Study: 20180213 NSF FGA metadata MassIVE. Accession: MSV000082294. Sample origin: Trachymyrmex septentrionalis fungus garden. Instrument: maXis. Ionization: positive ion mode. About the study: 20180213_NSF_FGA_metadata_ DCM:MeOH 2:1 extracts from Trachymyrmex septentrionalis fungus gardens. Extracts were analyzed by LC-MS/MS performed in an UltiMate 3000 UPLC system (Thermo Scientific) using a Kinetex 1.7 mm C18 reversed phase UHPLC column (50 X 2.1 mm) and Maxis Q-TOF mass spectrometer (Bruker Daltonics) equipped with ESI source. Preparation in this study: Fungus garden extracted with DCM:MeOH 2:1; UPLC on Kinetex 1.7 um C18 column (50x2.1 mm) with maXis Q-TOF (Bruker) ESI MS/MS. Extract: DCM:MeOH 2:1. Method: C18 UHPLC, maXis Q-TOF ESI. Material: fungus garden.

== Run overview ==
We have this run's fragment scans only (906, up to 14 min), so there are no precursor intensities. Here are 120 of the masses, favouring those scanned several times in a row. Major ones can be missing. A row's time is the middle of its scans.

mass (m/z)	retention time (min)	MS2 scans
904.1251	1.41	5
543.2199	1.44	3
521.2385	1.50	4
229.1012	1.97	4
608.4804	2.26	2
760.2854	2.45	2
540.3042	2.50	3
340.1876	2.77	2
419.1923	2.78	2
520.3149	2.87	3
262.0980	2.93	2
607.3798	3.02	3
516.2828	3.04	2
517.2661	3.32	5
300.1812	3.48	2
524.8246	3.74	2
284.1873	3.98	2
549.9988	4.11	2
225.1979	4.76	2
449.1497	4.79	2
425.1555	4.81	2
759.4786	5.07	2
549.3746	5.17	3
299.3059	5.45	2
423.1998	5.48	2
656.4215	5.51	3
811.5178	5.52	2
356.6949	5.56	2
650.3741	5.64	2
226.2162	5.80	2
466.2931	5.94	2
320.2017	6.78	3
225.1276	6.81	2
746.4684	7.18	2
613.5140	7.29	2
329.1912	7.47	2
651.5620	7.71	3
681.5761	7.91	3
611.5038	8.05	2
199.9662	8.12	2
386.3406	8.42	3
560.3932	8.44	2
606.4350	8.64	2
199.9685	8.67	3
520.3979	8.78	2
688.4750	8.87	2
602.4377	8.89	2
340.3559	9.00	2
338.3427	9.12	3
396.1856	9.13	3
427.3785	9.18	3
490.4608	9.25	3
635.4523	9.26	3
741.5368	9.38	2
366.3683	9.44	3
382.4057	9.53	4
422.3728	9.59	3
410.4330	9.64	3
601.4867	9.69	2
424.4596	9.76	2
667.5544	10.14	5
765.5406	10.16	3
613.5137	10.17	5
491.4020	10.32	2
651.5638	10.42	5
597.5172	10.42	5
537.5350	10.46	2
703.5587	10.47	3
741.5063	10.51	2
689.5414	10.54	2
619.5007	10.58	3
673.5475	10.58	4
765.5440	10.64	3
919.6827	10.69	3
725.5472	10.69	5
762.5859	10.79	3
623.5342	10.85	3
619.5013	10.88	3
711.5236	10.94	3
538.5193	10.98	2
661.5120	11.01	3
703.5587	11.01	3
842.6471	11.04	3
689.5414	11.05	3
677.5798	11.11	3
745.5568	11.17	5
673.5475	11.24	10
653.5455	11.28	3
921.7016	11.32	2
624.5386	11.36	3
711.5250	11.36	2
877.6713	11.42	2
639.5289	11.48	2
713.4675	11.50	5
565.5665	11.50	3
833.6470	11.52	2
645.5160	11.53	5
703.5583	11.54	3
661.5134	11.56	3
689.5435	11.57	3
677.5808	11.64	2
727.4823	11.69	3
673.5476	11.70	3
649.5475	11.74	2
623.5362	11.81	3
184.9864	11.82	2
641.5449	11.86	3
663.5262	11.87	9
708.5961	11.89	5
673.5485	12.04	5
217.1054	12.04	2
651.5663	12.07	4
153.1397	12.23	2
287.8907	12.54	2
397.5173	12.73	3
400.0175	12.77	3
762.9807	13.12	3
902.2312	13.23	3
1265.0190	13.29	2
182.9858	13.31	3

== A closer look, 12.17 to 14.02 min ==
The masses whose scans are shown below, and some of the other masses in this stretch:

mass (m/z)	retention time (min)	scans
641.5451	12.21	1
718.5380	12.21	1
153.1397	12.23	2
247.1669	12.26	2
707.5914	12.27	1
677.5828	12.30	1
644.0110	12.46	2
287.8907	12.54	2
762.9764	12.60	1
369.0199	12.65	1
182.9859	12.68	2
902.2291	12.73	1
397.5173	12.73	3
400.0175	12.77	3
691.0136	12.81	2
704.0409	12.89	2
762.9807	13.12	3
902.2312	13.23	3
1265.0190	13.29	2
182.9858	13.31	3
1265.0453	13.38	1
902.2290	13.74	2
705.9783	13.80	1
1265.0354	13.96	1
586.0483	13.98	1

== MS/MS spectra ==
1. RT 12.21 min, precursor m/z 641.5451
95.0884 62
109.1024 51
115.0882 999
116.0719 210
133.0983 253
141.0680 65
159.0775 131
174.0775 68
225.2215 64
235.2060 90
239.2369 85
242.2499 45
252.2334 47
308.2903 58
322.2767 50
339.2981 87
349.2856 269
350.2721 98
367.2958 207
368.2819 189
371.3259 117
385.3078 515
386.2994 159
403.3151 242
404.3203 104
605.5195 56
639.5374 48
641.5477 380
Likely formula C37H72N2O6 ([M+H]+, ion C37H73N2O6+). Likely class: Carboxylic acids and derivatives.
Peaks:
- 641.5477 = precursor
- 605.5195 = C37H69N2O4+ (loss of 2 H2O)
- 403.3151 = C21H43N2O5+
- 385.3078 = C21H41N2O4+
- 371.3259 = C21H43N2O3+
- 368.2819 = C21H38NO4+
- 367.2958 = C21H39N2O3+
- 339.2981 = C20H39N2O2+
- 252.2334 = C16H30NO+
- 239.2369 = C16H31O+
- 235.2060 = C16H27O+
- 225.2215 = C15H29O+

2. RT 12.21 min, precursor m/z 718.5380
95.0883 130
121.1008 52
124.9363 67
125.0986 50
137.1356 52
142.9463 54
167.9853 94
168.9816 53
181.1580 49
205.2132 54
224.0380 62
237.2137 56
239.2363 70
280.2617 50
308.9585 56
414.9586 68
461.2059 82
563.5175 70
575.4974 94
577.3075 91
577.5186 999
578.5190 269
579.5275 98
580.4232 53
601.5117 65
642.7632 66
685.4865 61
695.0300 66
phosphatidylethanolamine; PE 34:1; C39H76NO8P; [M+H]+.
Peaks:
- 577.5186 = C37H69O4+ (loss of C2H8NO4P)
- 563.5175 = C33H72O4P+ (loss of C6H5NO4)
- 280.2617 = C18H34NO+
- 239.2363 = C16H31O+
- 181.1580 = C12H21O+
- 121.1008 = C9H13+

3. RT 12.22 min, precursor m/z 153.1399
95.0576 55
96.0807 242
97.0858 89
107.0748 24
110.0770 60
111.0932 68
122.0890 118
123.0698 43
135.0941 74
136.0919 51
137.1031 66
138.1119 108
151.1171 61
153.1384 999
Losses from the precursor: C3H6 to 111.0932. Small ions: 96.0807 C6H10N+.

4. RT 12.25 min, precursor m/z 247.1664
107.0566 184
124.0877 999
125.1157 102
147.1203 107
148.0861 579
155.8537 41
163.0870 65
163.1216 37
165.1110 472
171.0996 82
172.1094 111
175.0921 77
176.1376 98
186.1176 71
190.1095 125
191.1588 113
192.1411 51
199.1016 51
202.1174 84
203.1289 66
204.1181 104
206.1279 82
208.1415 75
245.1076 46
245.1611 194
The ion is C12H19N6+. A better scan would help confirm this.
Peaks:
- 203.1289 = C11H15N4+ (loss of CH4N2)
- 190.1095 = C9H12N5+ (loss of C3H7N)
- 148.0861 = C8H10N3+ (loss of C4H9N3)
- 124.0877 = C6H10N3+ (loss of C6H9N3)

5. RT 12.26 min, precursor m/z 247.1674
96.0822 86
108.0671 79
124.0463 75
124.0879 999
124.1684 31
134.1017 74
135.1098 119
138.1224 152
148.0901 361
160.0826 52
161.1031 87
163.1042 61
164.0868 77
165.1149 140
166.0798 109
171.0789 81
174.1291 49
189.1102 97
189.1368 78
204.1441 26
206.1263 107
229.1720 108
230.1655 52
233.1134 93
The ion is C12H19N6+. A better scan would help confirm this.
Peaks:
- 124.0879 = C6H10N3+ (loss of C6H9N3)

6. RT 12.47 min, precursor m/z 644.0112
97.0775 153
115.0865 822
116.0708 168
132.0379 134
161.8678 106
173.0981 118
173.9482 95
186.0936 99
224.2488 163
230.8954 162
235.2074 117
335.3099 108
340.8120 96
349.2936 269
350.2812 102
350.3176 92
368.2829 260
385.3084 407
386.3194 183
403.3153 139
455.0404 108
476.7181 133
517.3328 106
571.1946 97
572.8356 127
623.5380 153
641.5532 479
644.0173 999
Small ions: 116.0708 C5H10NO2+, 115.0865 C5H11N2O+.

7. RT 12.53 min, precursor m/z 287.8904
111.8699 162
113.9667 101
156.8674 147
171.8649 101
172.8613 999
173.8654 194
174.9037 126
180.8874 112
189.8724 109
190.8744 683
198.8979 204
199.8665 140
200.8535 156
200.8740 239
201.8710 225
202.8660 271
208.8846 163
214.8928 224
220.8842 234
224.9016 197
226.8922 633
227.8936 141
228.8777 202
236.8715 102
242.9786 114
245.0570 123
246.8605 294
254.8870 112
Tentative composition C4H5Cl2KNO5S+. A better scan would help confirm this.
Peaks:
- 246.8605 = C2H2Cl2KO5S+ (loss of C2H3N)
- 226.8922 = C3H2Cl2KO5+ (loss of CH3NS)
- 224.9016 = C3H3ClKO5S+ (loss of CH2ClN)
- 200.8740 = CCl2KO5+ (loss of C3H5NS)
- 172.8613 = Cl2KO2S+ (loss of C4H5NO3)
- 156.8674 = Cl2KOS+ (loss of C4H5NO4)

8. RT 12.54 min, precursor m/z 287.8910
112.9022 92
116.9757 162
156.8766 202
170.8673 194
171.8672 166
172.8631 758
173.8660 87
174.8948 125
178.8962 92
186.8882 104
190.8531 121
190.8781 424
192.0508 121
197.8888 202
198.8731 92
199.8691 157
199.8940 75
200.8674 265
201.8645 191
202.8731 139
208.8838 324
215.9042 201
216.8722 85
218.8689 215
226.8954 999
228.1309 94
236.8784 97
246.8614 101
Tentative composition C4H5Cl2KNO5S+. A better scan would help confirm this.
Peaks:
- 246.8614 = C2H2Cl2KO5S+ (loss of C2H3N)
- 218.8689 = CH2Cl2KO4S+ (loss of C3H3NO)
- 215.9042 = C2H5Cl2KNO2S+ (loss of C2O3)
- 202.8731 = CH2Cl2KO3S+ (loss of C3H3NO2)
- 172.8631 = Cl2KO2S+ (loss of C4H5NO3)

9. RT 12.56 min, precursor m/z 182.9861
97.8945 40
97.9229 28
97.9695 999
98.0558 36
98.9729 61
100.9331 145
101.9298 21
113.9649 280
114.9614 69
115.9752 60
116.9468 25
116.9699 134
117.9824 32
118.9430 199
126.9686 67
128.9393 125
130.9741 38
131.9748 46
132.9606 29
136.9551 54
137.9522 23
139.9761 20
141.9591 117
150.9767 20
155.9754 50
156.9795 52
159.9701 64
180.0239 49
Likely inorganic or metal-containing ion.

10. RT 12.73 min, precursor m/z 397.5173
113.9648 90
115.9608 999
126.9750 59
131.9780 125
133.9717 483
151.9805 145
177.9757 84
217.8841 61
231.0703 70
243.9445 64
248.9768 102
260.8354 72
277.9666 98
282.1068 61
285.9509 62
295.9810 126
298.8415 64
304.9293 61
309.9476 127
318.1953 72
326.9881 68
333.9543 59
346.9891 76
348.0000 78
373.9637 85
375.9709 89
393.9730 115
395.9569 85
Likely inorganic or metal-containing ion. A better scan would help confirm this.

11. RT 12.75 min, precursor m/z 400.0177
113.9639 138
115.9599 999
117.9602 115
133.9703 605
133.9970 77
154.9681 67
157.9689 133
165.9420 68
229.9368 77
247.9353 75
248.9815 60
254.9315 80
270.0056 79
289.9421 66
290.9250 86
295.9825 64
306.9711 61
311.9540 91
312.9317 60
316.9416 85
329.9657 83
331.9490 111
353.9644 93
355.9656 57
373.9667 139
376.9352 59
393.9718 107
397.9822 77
No annotation.

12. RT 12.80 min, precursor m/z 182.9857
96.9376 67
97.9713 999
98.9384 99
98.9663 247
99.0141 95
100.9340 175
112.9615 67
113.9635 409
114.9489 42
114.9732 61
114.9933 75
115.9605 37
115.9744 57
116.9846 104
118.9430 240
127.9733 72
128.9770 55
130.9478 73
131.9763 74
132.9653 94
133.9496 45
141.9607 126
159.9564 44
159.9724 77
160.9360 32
Likely inorganic or metal-containing ion.

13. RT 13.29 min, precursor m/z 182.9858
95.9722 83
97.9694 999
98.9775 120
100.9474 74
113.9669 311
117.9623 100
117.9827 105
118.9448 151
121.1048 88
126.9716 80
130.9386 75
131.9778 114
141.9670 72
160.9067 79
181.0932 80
Likely inorganic or metal-containing ion. A better scan would help confirm this.

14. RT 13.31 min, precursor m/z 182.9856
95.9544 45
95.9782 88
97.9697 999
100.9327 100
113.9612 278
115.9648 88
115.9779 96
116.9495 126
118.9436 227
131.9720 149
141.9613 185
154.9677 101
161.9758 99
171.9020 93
Likely inorganic or metal-containing ion.

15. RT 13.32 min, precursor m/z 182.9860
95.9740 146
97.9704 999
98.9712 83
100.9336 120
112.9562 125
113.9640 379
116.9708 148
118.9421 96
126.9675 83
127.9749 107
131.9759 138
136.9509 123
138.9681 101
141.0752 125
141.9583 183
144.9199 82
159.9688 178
Likely inorganic or metal-containing ion.

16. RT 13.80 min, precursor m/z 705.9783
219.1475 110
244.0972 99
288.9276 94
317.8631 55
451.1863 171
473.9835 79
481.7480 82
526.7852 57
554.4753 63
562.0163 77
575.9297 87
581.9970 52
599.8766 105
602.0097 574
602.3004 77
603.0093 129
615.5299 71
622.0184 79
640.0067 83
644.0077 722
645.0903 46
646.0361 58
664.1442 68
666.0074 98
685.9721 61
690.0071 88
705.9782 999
Best formula C19H22FNO20S2 as [M+K]+; not identified further.
Peaks:
- 705.9782 = precursor
- 685.9721 = C19H21KNO20S2+ (loss of HF)
- 666.0074 = C19H21FNO20S2+ (loss of HK)
- 622.0184 = C18H21FNO18S2+ (loss of CHKO2)
- 317.8631 = C2HKNO11S2+

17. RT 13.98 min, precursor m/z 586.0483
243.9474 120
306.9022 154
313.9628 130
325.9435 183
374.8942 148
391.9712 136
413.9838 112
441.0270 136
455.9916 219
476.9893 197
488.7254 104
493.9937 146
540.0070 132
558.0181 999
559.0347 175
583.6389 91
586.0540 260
Losses from the precursor: HCN to 559.0347, C2H4 to 558.0181, C2H6O to 540.0070.

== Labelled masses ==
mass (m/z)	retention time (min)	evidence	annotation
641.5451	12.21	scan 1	probably C37H72N2O6 [M+H]+
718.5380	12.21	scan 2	PE 34:1, C39H76NO8P [M+H]+
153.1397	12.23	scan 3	unlabelled
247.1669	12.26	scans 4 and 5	probably C12H19N6+
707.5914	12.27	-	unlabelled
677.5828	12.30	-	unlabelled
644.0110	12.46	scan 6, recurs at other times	unlabelled (perhaps background, or a peak's tail)
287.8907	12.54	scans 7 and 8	tentatively C4H5Cl2KNO5S+
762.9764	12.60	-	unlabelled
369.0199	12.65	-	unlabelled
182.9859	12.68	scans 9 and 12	probably an inorganic or metal-containing ion
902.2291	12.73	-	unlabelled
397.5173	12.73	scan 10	probably an inorganic or metal-containing ion
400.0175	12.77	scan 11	unlabelled
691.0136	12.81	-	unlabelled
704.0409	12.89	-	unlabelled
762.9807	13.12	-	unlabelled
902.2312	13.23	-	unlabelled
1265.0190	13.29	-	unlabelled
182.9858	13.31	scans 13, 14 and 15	probably an inorganic or metal-containing ion
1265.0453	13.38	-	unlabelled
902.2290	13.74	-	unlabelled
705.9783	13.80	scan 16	probably C19H22FNO20S2 [M+K]+
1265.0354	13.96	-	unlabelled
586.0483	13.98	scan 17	unlabelled